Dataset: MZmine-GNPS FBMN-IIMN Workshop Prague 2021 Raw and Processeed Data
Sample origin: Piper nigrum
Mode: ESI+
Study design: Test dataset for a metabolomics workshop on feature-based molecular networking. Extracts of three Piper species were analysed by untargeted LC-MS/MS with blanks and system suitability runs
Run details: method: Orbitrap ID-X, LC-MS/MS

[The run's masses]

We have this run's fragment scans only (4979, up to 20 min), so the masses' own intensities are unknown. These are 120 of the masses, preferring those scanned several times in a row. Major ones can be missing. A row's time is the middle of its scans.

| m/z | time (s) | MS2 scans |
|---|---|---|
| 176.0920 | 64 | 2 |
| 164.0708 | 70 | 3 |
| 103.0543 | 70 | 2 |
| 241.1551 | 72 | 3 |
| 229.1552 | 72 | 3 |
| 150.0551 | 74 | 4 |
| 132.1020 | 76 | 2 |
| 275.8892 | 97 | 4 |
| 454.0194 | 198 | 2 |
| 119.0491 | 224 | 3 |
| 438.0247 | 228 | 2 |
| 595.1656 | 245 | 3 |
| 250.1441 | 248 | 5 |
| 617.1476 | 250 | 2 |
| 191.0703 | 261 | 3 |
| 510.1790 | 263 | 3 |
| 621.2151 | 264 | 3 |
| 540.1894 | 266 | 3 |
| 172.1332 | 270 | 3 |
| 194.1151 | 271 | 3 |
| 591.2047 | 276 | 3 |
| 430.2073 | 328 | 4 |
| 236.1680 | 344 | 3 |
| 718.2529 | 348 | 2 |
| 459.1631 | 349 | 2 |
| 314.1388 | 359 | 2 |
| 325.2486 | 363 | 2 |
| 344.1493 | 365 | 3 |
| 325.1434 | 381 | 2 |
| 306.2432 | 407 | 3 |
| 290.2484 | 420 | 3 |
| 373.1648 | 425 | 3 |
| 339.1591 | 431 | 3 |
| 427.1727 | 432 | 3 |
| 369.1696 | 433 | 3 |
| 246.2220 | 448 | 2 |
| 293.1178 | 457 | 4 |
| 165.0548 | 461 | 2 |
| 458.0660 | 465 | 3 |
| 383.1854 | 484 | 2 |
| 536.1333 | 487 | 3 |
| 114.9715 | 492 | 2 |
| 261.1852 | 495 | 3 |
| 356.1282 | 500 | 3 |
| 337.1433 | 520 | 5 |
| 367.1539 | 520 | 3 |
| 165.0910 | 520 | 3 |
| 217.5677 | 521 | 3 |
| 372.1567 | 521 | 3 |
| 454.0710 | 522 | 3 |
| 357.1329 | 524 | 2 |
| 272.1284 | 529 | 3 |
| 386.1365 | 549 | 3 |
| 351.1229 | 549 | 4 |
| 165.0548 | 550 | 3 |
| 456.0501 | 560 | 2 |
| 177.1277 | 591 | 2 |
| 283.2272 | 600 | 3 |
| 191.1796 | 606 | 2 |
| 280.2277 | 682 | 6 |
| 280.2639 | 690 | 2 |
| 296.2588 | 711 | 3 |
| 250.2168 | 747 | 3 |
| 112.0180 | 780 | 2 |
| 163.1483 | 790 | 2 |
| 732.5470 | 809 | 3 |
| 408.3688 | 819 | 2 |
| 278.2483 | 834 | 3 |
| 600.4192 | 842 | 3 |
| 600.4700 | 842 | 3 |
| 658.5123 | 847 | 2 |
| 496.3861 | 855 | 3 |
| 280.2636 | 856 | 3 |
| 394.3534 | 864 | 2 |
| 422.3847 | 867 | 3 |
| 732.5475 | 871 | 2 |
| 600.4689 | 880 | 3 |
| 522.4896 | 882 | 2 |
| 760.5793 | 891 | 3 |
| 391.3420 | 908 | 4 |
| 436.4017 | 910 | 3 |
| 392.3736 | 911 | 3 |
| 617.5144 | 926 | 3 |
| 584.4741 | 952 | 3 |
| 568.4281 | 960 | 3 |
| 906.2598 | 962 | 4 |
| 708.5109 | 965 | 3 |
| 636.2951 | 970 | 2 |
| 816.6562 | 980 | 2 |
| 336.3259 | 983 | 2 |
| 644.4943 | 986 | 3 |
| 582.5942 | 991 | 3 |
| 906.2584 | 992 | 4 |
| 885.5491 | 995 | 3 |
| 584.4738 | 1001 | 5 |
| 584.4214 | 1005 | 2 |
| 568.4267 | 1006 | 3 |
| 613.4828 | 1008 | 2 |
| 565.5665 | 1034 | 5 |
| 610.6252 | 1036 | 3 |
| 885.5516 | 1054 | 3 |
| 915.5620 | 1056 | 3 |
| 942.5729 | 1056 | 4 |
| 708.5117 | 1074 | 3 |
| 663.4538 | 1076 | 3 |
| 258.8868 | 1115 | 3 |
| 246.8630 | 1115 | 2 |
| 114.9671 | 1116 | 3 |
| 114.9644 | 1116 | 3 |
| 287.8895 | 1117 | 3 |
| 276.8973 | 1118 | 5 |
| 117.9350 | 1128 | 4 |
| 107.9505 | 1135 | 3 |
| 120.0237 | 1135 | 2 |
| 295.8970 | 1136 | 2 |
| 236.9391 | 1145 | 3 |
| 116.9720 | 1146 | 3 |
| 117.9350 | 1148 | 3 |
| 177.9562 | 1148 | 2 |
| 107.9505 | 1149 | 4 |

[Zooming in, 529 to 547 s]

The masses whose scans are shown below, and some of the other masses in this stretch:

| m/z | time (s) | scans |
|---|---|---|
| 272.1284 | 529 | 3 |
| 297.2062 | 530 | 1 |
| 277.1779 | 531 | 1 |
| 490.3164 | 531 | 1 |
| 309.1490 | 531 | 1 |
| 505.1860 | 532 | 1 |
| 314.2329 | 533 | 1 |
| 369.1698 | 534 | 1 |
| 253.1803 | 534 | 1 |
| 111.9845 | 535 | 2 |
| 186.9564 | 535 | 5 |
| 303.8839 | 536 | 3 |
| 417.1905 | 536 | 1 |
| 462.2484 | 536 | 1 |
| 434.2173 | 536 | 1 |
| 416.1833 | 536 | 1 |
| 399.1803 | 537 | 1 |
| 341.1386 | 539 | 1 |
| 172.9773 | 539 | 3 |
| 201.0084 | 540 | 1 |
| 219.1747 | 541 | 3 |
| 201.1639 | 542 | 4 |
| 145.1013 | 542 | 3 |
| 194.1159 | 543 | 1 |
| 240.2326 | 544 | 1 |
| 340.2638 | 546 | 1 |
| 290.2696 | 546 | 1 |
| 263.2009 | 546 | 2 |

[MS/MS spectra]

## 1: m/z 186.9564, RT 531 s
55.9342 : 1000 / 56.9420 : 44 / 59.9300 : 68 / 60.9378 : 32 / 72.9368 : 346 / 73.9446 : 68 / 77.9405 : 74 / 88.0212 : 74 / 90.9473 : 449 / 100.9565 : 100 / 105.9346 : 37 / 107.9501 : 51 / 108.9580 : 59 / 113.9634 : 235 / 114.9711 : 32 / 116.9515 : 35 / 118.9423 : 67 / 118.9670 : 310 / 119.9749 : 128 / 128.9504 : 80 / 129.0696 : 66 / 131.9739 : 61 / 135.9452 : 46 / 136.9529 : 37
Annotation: Reads as inorganic or metal-containing ion.

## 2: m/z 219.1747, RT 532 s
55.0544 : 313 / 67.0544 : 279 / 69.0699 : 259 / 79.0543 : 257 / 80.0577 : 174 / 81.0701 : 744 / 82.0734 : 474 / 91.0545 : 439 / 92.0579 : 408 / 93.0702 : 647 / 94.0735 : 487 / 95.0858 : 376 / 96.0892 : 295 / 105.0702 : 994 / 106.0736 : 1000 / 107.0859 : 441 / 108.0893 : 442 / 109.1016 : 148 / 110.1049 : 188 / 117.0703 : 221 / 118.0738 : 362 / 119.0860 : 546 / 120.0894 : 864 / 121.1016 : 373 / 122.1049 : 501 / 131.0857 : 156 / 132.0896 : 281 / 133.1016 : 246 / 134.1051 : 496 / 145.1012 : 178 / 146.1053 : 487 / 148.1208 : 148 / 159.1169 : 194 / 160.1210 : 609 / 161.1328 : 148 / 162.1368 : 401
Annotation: Ion formula C15H23O+; adduct and structure open. Much of the strong signal is not assigned to this ion.

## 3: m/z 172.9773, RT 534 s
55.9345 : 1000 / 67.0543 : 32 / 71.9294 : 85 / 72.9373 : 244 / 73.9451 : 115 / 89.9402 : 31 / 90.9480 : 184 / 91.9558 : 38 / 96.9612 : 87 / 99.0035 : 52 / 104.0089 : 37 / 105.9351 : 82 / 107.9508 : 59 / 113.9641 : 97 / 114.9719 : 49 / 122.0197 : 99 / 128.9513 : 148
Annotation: Reads as inorganic or metal-containing ion.

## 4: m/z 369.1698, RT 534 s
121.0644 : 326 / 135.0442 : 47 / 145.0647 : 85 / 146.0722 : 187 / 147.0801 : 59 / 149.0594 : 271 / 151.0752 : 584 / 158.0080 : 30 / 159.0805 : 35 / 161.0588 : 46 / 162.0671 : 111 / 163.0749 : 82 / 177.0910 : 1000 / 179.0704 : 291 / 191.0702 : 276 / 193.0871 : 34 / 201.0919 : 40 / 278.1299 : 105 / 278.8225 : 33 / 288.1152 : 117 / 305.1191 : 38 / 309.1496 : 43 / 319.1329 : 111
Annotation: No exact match. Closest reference: arctigenin, COc1cc(CC2C(=O)OCC2Cc2ccc(OC)c(OC)c2)ccc1O ([M+H-H2O]+ 355.1540), shifted by +14.0157 (+CH2). That gives C22H25O5+. Suggests one more CH2 (methylated form or homolog). The scaffold is a hypothesis.
Peaks: 121.0644 C8H9O+; 145.0647 C10H9O+; 146.0722 C10H10O+•; 147.0801 C10H11O+; 149.0594 C9H9O2+; 151.0752 C9H11O2+; 159.0805 C11H11O+; 161.0588 C10H9O2+; 162.0671 C10H10O2+•; 163.0749 C10H11O2+; 177.0910 C11H13O2+; 179.0704 C10H11O3+; 191.0702 C11H11O3+; 278.1299 C19H18O2+•; 319.1329 C21H19O3+

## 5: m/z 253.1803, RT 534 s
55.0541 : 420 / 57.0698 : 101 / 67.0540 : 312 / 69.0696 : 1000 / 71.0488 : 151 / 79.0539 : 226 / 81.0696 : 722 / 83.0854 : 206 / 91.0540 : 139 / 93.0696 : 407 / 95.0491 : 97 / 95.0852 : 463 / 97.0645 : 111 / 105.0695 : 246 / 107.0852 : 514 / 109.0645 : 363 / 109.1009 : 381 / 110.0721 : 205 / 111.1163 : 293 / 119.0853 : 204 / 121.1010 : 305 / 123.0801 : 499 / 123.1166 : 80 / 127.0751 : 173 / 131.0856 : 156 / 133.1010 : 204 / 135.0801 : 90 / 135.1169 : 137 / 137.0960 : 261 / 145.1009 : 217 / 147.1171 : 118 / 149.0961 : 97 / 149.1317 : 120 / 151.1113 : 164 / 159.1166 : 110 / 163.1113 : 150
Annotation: Ion formula C15H25O3+; adduct and structure open.
Peaks: 55.0541 C4H7+; 57.0698 C4H9+; 67.0540 C5H7+; 69.0696 C5H9+; 71.0488 C4H7O+; 79.0539 C6H7+; 81.0696 C6H9+; 83.0854 C6H11+; 91.0540 C7H7+; 93.0696 C7H9+; 95.0491 C6H7O+; 95.0852 C7H11+; 97.0645 C6H9O+; 105.0695 C8H9+; 107.0852 C8H11+; 109.0645 C7H9O+; 109.1009 C8H13+; 111.1163 C8H15+; 119.0853 C9H11+; 121.1010 C9H13+; 123.0801 C8H11O+; 123.1166 C9H15+; 127.0751 C7H11O2+; 131.0856 C10H11+; 133.1010 C10H13+; 135.0801 C9H11O+; 135.1169 C10H15+; 137.0960 C9H13O+; 147.1171 C11H15+; 149.0961 C10H13O+; 149.1317 C11H17+; 151.1113 C10H15O+; 159.1166 C12H15+; 163.1113 C11H15O+ (C4H10O2 lost)

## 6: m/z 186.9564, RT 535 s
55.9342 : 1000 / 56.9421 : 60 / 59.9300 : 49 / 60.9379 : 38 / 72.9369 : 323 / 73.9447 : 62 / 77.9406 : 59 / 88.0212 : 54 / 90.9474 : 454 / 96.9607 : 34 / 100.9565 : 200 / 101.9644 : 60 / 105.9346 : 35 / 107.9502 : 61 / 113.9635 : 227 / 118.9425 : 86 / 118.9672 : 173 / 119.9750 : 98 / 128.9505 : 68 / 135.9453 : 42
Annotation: Reads as inorganic or metal-containing ion.

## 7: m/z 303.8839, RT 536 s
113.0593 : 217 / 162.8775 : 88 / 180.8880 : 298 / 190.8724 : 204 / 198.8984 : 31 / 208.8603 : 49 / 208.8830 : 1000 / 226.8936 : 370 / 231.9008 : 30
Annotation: Reads as inorganic or metal-containing ion.

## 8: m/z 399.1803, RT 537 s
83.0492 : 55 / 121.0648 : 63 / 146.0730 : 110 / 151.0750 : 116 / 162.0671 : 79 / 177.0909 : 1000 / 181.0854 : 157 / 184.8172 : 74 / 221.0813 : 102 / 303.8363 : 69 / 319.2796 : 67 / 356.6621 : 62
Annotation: Ion formula C23H27O6+; adduct and structure open.
Peaks: 83.0492 C5H7O+; 121.0648 C8H9O+; 146.0730 C10H10O+•; 151.0750 C9H11O2+; 177.0909 C11H13O2+; 181.0854 C10H13O3+

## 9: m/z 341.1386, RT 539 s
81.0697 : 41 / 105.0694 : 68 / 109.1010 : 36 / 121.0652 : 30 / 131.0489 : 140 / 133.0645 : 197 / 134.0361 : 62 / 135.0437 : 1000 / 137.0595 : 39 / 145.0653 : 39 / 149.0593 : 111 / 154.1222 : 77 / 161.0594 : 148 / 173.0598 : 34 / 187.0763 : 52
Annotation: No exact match. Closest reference: Knemolic acid B, O=C(O)c1c(O)cccc1CCCCCCc1ccc2c(c1)OCO2 ([M+H-H2O]+ 325.1434), shifted by +15.9949 (+O). Ion formula C20H21O5+. The link is tentative.
Peaks: 105.0694 C8H9+; 121.0652 C8H9O+; 131.0489 C9H7O+; 133.0645 C9H9O+; 135.0437 C8H7O2+; 137.0595 C8H9O2+; 145.0653 C10H9O+; 149.0593 C9H9O2+; 161.0594 C10H9O2+; 173.0598 C11H9O2+

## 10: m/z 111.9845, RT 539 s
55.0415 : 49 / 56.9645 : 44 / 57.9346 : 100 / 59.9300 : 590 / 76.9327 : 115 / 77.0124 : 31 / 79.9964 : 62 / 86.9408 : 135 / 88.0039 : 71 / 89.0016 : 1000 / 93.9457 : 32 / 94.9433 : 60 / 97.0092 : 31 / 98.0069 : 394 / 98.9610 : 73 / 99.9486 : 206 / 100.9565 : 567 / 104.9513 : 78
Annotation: Reads as inorganic or metal-containing ion.

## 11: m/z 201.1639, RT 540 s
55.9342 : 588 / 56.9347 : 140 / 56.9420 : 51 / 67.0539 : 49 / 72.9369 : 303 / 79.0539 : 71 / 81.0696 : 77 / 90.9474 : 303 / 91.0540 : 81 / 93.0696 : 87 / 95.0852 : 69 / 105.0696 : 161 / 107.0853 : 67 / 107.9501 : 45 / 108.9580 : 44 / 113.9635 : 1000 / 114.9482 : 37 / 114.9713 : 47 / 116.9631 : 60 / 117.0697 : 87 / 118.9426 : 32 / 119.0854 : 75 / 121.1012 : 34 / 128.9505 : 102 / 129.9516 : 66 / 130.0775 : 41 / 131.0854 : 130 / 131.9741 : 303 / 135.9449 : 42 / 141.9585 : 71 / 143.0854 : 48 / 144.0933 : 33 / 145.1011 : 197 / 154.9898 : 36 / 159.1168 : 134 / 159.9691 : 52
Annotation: Tentative composition C15H21+. Much of the strong signal is not assigned to this ion.

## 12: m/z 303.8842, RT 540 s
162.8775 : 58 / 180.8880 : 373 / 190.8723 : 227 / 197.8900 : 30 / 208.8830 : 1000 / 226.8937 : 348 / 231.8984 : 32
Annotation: Reads as inorganic or metal-containing ion.

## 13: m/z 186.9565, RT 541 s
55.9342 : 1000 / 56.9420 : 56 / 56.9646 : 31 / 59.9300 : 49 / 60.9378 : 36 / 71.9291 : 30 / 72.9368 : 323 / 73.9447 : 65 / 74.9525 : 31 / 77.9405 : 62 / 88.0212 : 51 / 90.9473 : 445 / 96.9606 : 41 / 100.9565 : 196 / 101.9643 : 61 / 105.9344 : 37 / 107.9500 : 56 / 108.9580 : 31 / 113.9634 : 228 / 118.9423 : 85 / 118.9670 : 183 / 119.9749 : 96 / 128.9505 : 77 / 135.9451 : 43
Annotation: Reads as inorganic or metal-containing ion.

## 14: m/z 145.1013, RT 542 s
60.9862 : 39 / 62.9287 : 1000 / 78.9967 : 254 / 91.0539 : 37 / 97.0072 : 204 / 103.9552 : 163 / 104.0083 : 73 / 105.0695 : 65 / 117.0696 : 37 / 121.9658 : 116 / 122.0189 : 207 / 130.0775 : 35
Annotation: Tentative composition C11H13+. Possibly formed in the source. Much of the strong signal is not assigned to this ion.

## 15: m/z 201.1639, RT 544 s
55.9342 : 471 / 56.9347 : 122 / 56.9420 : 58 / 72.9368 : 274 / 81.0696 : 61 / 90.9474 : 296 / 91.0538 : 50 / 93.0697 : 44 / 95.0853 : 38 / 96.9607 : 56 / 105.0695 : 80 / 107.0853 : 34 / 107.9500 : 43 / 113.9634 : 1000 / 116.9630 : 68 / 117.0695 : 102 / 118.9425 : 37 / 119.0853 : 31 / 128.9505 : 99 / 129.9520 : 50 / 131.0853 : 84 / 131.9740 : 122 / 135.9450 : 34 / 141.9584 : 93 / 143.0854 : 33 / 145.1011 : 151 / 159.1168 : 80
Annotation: Tentative composition C15H21+. Much of the strong signal is not assigned to this ion.

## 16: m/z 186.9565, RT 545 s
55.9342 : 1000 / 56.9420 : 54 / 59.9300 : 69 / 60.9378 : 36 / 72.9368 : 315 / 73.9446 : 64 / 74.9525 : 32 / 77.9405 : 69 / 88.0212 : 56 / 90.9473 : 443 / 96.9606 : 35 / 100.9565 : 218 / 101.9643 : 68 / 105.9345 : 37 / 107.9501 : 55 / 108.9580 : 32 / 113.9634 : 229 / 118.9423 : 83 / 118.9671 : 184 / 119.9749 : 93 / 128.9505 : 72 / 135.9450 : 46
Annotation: Reads as inorganic or metal-containing ion.

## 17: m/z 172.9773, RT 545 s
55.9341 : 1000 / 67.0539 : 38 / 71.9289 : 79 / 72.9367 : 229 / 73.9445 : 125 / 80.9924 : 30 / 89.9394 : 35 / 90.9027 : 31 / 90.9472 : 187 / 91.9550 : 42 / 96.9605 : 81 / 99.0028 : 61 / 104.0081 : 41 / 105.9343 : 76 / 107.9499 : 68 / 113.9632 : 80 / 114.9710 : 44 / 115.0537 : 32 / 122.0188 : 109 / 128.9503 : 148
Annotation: Reads as inorganic or metal-containing ion.

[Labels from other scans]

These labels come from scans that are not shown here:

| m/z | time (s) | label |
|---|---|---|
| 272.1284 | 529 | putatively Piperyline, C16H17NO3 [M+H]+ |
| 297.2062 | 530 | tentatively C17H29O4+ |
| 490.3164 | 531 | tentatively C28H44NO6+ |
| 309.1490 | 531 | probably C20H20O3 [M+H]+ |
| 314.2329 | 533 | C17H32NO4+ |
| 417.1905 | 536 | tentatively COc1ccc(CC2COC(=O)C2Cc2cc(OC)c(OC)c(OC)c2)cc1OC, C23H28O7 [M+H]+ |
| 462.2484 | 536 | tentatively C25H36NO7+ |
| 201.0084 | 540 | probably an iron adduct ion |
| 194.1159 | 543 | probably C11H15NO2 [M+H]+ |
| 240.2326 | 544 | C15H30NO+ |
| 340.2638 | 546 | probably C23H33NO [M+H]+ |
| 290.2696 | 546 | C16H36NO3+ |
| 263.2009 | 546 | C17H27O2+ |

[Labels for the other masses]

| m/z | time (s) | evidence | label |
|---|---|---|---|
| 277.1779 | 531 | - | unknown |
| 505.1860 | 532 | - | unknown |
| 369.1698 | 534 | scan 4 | C22H25O5+ |
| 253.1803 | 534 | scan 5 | C15H25O3+ |
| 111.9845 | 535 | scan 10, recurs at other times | probably an inorganic or metal-containing ion (perhaps background, or a peak's tail) |
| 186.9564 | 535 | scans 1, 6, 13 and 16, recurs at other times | probably an inorganic or metal-containing ion (perhaps background, or a peak's tail) |
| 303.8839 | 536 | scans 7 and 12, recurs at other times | probably an inorganic or metal-containing ion (perhaps background, or a peak's tail) |
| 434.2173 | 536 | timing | probably [M+NH4]+ of the molecule that gives 417.1905 (C23H28O7) |
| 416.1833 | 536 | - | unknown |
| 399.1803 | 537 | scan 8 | C23H27O6+ |
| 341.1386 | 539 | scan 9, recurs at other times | C20H21O5+ (perhaps background, or a peak's tail) |
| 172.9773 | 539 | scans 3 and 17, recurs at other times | probably an inorganic or metal-containing ion (perhaps background, or a peak's tail) |
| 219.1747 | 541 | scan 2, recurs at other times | probably C15H23O+ (the spectrum may be mixed) (perhaps background, or a peak's tail) |
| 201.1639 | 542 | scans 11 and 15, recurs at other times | tentatively C15H21+ (the spectrum may be mixed) (perhaps background, or a peak's tail) |
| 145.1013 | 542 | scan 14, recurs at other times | tentatively C11H13+ (the spectrum may be mixed) (perhaps background, or a peak's tail) |

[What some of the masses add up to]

- At 536 s, 2 masses probably come from one molecule, tentatively COc1ccc(CC2COC(=O)C2Cc2cc(OC)c(OC)c(OC)c2)cc1OC (C23H28O7): 417.1905 [M+H]+ and 434.2173 [M+NH4]+.